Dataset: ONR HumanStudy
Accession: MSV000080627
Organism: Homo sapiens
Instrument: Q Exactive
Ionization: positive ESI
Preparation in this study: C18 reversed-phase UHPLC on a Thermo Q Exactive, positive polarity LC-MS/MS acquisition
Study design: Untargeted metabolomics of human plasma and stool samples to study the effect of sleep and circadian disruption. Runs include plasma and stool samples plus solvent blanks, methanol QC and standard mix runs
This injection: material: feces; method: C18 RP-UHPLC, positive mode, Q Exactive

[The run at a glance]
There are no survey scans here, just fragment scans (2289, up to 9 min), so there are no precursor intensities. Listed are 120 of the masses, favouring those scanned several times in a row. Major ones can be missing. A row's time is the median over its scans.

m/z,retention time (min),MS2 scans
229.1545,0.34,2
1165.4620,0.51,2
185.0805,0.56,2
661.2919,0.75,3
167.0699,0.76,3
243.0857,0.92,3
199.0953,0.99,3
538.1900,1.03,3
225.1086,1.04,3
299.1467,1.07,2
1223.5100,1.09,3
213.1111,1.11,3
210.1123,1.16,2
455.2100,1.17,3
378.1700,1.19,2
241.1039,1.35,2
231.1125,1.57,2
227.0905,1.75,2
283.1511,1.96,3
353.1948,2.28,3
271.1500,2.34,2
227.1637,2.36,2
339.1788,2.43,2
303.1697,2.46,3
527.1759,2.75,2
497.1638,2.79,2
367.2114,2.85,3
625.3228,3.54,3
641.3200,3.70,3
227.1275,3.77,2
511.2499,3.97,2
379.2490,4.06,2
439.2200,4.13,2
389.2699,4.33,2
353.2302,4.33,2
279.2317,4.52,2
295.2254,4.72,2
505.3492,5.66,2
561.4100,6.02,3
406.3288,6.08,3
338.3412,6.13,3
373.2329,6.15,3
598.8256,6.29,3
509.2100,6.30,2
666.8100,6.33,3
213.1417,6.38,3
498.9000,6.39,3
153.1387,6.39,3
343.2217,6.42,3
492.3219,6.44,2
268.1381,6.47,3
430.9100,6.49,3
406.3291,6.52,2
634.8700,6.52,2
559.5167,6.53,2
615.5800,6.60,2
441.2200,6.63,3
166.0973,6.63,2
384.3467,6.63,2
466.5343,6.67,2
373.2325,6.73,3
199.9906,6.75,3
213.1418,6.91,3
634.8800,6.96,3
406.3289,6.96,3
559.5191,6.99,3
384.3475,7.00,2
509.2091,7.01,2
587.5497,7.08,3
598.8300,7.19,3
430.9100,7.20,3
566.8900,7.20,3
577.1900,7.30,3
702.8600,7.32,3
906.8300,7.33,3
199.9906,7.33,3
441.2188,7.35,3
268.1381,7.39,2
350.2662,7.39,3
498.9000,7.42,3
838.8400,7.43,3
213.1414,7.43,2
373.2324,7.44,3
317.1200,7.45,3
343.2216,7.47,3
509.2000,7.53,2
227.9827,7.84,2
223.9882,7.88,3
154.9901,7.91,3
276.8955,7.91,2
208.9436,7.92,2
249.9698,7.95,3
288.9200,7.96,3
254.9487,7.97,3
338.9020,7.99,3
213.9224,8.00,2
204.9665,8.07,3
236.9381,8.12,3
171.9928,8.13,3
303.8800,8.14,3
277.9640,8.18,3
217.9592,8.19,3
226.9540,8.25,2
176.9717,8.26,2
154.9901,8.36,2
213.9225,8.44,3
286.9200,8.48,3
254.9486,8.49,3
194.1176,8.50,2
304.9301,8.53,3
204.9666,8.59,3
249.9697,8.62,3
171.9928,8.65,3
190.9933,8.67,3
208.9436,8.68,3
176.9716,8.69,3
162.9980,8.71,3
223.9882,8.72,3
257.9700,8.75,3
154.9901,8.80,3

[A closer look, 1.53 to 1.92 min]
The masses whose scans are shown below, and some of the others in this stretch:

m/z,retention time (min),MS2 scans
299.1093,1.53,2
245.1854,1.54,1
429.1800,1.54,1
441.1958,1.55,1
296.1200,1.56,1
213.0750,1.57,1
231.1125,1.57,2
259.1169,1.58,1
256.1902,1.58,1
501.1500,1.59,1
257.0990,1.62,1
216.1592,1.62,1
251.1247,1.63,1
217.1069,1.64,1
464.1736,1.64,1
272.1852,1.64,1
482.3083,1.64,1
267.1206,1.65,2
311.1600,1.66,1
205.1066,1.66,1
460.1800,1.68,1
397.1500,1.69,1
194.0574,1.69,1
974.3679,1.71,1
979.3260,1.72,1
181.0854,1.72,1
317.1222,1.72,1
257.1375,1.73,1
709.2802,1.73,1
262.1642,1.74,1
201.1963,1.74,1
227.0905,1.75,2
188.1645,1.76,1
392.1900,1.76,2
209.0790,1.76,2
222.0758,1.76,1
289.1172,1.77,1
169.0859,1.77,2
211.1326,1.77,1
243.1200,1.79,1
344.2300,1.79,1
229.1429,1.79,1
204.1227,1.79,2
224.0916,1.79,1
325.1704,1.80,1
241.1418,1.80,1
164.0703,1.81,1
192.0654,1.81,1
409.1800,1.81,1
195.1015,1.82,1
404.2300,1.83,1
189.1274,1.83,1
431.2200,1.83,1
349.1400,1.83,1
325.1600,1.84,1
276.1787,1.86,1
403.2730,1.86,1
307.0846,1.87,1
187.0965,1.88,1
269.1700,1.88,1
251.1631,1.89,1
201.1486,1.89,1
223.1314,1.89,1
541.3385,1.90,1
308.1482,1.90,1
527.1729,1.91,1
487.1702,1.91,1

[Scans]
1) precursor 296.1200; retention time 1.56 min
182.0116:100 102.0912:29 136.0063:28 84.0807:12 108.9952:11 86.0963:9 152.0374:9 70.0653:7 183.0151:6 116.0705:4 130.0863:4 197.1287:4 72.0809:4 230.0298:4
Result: Low-mass fragments fit 86.0963 C5H12N+, 84.0807 C5H10N+, 70.0653 C4H8N+. No formula scored well. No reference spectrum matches.

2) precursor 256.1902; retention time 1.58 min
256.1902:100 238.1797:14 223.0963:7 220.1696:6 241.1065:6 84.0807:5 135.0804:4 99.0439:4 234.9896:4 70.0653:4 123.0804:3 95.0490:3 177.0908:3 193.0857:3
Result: Precursor loses H2O to 238.1797, 2 H2O to 220.1696. Ion formula probably C14H26NO3+. Confidence 0.83.

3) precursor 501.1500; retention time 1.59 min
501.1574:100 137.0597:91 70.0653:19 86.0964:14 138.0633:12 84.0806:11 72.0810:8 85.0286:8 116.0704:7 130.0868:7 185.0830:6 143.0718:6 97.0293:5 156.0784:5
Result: Low-mass fragments fit 86.0964 C5H12N+, 85.0286 C4H5O2+, 84.0806 C5H10N+, 72.0810 C4H10N+, 70.0653 C4H8N+. Tentative formulas, best first: C24H25N2O10+, score 0.13. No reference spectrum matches.

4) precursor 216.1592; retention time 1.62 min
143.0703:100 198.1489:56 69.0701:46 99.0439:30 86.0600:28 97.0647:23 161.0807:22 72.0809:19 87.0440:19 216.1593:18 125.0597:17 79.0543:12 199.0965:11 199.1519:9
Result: The ion is C11H22NO3+. Confidence 0.98.

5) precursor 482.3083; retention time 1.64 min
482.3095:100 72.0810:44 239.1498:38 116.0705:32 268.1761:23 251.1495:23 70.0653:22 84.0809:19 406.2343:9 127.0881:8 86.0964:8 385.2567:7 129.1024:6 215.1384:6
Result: Peaks explained: 239.1498 C11H19N4O2+, 116.0705 C5H10NO2+, 72.0810 C4H10N+. Ion formula probably C22H40N7O5+. Confidence 0.54.

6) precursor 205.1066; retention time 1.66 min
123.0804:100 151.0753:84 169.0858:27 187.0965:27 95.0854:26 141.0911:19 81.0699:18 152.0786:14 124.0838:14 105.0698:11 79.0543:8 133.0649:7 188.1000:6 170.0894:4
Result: Fragment formulas: 187.0965 C9H15O4+, 169.0858 C9H13O3+, 151.0753 C9H11O2+, 95.0854 C7H11+. Likely formula C9H16O5 ([M+H]+, ion C9H17O5+). Confidence 0.97.

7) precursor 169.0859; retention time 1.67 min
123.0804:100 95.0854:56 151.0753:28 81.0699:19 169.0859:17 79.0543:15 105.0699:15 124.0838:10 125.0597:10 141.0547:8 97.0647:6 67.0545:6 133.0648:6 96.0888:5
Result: Fragment formulas: 151.0753 C9H11O2+, 125.0597 C7H9O2+, 105.0699 C8H9+, 95.0854 C7H11+, 81.0699 C6H9+, 79.0543 C6H7+. The ion is C9H13O3+. Confidence 1.00.

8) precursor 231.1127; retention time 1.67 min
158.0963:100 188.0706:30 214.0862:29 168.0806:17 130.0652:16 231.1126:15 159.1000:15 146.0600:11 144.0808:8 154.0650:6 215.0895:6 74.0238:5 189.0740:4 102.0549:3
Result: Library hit: Tetrahydroharman-3-carboxylic acid; C13H14N2O2; [M+H]+; CC1NC(C(=O)O)Cc2c1[nH]c1ccccc21. Belongs to Harmala alkaloids.

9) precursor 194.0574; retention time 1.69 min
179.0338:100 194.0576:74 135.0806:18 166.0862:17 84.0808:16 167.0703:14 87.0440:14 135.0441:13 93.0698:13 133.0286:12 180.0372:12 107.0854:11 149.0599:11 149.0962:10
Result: Low-mass fragments fit 87.0440 C4H7O2+, 84.0808 C5H10N+. No formula scored well. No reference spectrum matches.

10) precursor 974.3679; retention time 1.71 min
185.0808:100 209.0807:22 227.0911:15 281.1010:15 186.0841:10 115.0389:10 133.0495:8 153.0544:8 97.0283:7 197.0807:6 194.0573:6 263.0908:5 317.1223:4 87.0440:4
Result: Ion formula probably C40H64NO26+. Confidence 0.67.

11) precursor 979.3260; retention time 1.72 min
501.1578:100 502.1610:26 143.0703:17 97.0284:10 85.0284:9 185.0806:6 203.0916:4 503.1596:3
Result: The ion is C40H60NaO26+. Confidence 0.97.

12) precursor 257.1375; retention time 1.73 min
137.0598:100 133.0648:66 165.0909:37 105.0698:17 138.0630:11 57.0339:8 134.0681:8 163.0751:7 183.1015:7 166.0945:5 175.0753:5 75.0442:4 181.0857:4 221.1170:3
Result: Likely formula C13H20O5 ([M+H]+, ion C13H21O5+). Confidence 0.97.
Structure candidates for C13H20O5 [M+H]+, most likely first:
- 2-[4-(3-Hydroxypropyl)-2-methoxyphenoxy]-1,3-propanediol, COc1cc(CCCO)ccc1OC(CO)CO (0.18)
- something else (0.82)

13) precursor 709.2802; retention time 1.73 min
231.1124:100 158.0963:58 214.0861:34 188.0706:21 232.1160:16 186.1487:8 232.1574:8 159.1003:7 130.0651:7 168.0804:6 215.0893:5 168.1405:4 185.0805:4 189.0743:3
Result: Low-mass fragments fit 158.0963 C11H12N+, 130.0651 C9H8N+. No formula scored well. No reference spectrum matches.

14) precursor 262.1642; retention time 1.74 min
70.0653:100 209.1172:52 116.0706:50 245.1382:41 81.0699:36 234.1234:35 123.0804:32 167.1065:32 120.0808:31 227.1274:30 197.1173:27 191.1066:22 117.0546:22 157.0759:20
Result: Precursor loses NH3 to 245.1382, H2O + NH3 to 227.1274. Assigned product ions: 209.1172 C12H17O3+, 116.0706 C5H10NO2+, 70.0653 C4H8N+. Ion formula probably C12H24NO5+. Confidence 0.59.

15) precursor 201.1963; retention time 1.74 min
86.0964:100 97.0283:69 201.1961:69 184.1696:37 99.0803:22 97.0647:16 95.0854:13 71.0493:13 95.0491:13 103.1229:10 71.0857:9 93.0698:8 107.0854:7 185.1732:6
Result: Fragments: 184.1696 C11H22NO+, 99.0803 C6H11O+, 97.0647 C6H9O+, 95.0854 C7H11+, 86.0964 C5H12N+, 71.0493 C4H7O+. Likely formula C11H24N2O ([M+H]+, ion C11H25N2O+). Confidence 1.00.
Structure candidates for C11H24N2O [M+H]+, most likely first:
- N-(5-aminopentyl)-3-methylpentanamide, CCC(C)CC(=O)NCCCCCN (0.16)
- N-(5-aminopentyl)hexanamide, CCCCCC(=O)NCCCCCN (in silico) (0.09)
- something else (0.75)

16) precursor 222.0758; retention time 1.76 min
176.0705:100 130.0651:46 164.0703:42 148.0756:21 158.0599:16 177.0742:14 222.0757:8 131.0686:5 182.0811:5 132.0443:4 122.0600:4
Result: Likely formula C11H11NO4 ([M+H]+, ion C11H12NO4+). Confidence 0.94.

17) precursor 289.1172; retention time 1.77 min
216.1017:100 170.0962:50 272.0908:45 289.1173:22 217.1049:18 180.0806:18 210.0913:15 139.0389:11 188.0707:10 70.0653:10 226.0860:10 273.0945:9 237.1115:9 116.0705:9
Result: Precursor loses NH3 to 272.0908. Fragments: 216.1017 C13H14NO2+, 170.0962 C12H12N+. Tentatively O=C(O)CCC1NC(C(=O)O)Cc2c1[nH]c1ccccc21 (C15H16N2O4, [M+H]+). Confidence 0.55.
Structure candidates for C15H16N2O4 [M+H]+, most likely first:
- O=C(O)CCC1NC(C(=O)O)Cc2c1[nH]c1ccccc21 (0.55)
- O=C(O)CCC1(C(=O)O)NCCc2c1[nH]c1ccccc21 (0.04)
- something else (0.41)

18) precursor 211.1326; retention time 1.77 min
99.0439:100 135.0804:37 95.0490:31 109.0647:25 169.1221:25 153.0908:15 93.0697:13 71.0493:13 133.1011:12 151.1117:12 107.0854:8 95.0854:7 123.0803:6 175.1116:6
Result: The ion is C12H19O3+. Confidence 1.00.

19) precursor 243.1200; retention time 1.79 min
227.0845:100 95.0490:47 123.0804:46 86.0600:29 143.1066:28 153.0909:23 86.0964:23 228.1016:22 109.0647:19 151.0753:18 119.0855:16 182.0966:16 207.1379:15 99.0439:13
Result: Low-mass fragments fit 119.0855 C9H11+, 86.0964 C5H12N+, 86.0600 C4H8NO+. No formula scored well. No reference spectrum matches.

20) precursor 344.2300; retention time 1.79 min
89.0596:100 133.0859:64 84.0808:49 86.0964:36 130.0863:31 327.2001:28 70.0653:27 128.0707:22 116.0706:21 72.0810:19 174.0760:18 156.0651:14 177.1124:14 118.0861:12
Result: Ion formula probably C14H34NO8+. Confidence 0.57.

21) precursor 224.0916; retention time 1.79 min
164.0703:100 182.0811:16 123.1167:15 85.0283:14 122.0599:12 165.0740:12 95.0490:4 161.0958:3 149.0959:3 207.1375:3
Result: Likely formula C11H13NO4 ([M+H]+, ion C11H14NO4+). Confidence 0.94.

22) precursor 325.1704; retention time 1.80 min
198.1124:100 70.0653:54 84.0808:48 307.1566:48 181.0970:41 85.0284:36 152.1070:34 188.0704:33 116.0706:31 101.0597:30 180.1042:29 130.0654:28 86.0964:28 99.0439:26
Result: Low-mass fragments fit 130.0654 C9H8N+, 116.0706 C5H10NO2+, 85.0284 C4H5O2+, 84.0808 C5H10N+, 70.0653 C4H8N+. Tentative formulas, best first: C15H25N4O2S+, score 0.14. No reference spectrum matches.

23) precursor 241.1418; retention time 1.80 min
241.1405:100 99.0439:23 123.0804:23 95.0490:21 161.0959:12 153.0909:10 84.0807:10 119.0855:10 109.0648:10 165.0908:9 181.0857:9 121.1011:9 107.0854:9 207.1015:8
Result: Low-mass fragments fit 121.1011 C9H13+, 119.0855 C9H11+, 107.0854 C8H11+, 84.0807 C5H10N+. No formula scored well. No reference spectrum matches.

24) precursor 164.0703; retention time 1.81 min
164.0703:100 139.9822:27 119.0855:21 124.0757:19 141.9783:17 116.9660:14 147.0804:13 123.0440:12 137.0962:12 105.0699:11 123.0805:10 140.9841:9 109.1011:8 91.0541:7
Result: Ion formula probably C9H10NO2+. Possibly formed in the source.

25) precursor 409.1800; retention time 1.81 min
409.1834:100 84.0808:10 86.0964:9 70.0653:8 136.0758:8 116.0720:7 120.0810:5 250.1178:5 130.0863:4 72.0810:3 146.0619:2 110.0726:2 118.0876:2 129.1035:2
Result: Low-mass fragments fit 120.0810 C8H10N+, 86.0964 C5H12N+, 84.0808 C5H10N+, 72.0810 C4H10N+, 70.0653 C4H8N+. No formula scored well. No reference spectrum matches.

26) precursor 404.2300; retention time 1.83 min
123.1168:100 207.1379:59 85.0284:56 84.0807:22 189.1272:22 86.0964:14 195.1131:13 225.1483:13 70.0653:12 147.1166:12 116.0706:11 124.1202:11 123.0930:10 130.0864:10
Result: The ion is C19H34NO8+. Confidence 0.99. Likely class: Prenol lipids.

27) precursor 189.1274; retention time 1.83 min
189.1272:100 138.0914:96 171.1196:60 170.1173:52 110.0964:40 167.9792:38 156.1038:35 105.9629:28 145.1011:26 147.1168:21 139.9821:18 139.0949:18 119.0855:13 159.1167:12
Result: Precursor loses CH2O to 159.1167, C2H2O to 147.1168. The ion is C13H17O+. This scan alone may not settle the call. Some main peaks are unassigned, so the spectrum may be mixed.

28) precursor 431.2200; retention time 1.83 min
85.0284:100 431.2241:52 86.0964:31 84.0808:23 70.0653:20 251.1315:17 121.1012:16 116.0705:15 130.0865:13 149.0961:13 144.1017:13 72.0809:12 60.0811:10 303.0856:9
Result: Low-mass fragments fit 121.1012 C9H13+, 86.0964 C5H12N+, 85.0284 C4H5O2+, 84.0808 C5H10N+, 70.0653 C4H8N+. Tentative formulas, best first: C20H35N2O6S+, score 0.11. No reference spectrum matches.

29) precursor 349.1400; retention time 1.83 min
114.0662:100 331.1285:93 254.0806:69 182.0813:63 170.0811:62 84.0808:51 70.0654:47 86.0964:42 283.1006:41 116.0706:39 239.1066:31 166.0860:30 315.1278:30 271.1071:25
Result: Precursor loses H2O to 331.1285. Low-mass fragments fit 116.0706 C5H10NO2+, 86.0964 C5H12N+, 84.0808 C5H10N+, 70.0654 C4H8N+. No formula scored well. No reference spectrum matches.

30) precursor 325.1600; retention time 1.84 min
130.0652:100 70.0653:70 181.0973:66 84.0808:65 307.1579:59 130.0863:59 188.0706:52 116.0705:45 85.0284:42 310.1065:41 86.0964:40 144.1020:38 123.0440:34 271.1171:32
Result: Low-mass fragments fit 130.0652 C9H8N+, 116.0705 C5H10NO2+, 85.0284 C4H5O2+, 84.0808 C5H10N+, 70.0653 C4H8N+. Tentative formulas, best first: C12H25N2O8+, score 0.11. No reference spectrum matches.

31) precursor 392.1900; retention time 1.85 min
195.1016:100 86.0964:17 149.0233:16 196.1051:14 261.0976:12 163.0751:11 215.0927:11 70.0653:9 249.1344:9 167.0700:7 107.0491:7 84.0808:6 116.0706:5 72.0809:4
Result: Fragment formulas: 195.1016 C11H15O3+, 149.0233 C8H5O3+. Likely formula C17H26O9 ([M+NH4]+, ion C17H30NO9+). Confidence 0.96.
Structure candidates for C17H26O9 [M+NH4]+, most likely first:
- CCC(O)c1cc(OC)c(OC2OC(CO)C(O)C(O)C2O)c(OC)c1 (0.26)
- something else (0.74)

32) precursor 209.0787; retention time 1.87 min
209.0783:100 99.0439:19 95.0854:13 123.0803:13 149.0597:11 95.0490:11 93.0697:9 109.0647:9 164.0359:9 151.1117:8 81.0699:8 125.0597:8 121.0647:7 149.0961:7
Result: Low-mass fragments fit 95.0854 C7H11+, 93.0697 C7H9+, 81.0699 C6H9+. No formula scored well. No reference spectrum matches.

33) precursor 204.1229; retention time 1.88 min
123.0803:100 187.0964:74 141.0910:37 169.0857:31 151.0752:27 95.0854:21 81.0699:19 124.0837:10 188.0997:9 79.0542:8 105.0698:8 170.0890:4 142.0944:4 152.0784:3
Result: The ion is C9H18NO4+. Confidence 1.00.

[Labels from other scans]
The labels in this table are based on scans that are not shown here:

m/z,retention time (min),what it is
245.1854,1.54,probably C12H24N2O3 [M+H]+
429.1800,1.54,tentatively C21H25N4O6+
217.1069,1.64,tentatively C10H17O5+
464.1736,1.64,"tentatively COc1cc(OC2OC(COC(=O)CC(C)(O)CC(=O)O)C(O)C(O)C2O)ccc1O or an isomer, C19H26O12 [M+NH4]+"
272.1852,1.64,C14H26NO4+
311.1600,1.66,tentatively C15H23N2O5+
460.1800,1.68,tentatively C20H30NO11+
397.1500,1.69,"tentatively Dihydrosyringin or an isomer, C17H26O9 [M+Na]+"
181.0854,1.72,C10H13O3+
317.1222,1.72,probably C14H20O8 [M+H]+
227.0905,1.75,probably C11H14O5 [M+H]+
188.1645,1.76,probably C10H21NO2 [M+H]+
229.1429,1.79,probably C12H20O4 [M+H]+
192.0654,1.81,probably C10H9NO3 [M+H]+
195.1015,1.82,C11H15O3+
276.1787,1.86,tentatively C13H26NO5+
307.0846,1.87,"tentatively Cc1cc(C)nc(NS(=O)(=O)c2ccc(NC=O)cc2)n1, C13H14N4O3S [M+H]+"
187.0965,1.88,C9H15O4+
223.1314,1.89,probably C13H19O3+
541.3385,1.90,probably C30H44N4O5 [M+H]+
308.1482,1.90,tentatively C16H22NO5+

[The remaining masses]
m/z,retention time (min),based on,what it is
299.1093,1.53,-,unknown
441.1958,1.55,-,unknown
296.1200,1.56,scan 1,unknown
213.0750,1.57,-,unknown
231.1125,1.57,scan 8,"putatively Tetrahydroharman-3-carboxylic acid, C13H14N2O2 [M+H]+"
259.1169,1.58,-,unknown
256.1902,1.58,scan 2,tentatively C14H26NO3+
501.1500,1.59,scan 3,unknown
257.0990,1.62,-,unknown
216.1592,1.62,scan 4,C11H22NO3+
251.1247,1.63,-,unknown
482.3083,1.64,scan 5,tentatively C22H40N7O5+
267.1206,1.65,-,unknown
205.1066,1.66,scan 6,probably C9H16O5 [M+H]+
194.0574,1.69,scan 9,unknown
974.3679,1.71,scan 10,tentatively C40H64NO26+
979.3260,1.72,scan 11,C40H60NaO26+
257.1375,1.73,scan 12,probably C13H20O5 [M+H]+
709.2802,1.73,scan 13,unknown
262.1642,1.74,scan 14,tentatively C12H24NO5+
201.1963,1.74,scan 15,probably C11H24N2O [M+H]+
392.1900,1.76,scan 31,probably C17H26O9 [M+NH4]+
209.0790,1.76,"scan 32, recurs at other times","unknown (perhaps background, or a peak's tail)"
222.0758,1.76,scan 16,probably C11H11NO4 [M+H]+
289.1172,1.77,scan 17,"tentatively O=C(O)CCC1NC(C(=O)O)Cc2c1[nH]c1ccccc21, C15H16N2O4 [M+H]+"
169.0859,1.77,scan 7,C9H13O3+
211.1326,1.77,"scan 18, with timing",probably [M+H-H2O]+ of the molecule that gives 229.1429 (C12H20O4)
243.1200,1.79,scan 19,unknown
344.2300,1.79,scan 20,tentatively C14H34NO8+
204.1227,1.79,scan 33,C9H18NO4+
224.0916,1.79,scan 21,probably C11H13NO4 [M+H]+
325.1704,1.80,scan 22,unknown
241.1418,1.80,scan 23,unknown
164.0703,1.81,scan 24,tentatively C9H10NO2+
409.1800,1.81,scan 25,unknown
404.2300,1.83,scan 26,C19H34NO8+
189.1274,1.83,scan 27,probably C13H17O+ (the spectrum may be mixed)
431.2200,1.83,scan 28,unknown
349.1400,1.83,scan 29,unknown
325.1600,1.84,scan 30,unknown
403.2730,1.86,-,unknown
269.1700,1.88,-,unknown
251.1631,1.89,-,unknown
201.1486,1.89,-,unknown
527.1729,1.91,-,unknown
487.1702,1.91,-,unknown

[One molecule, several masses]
- At 1.79 min, 2 masses probably come from one molecule, C12H20O4: 229.1429 [M+H]+ and 211.1326 [M+H-H2O]+.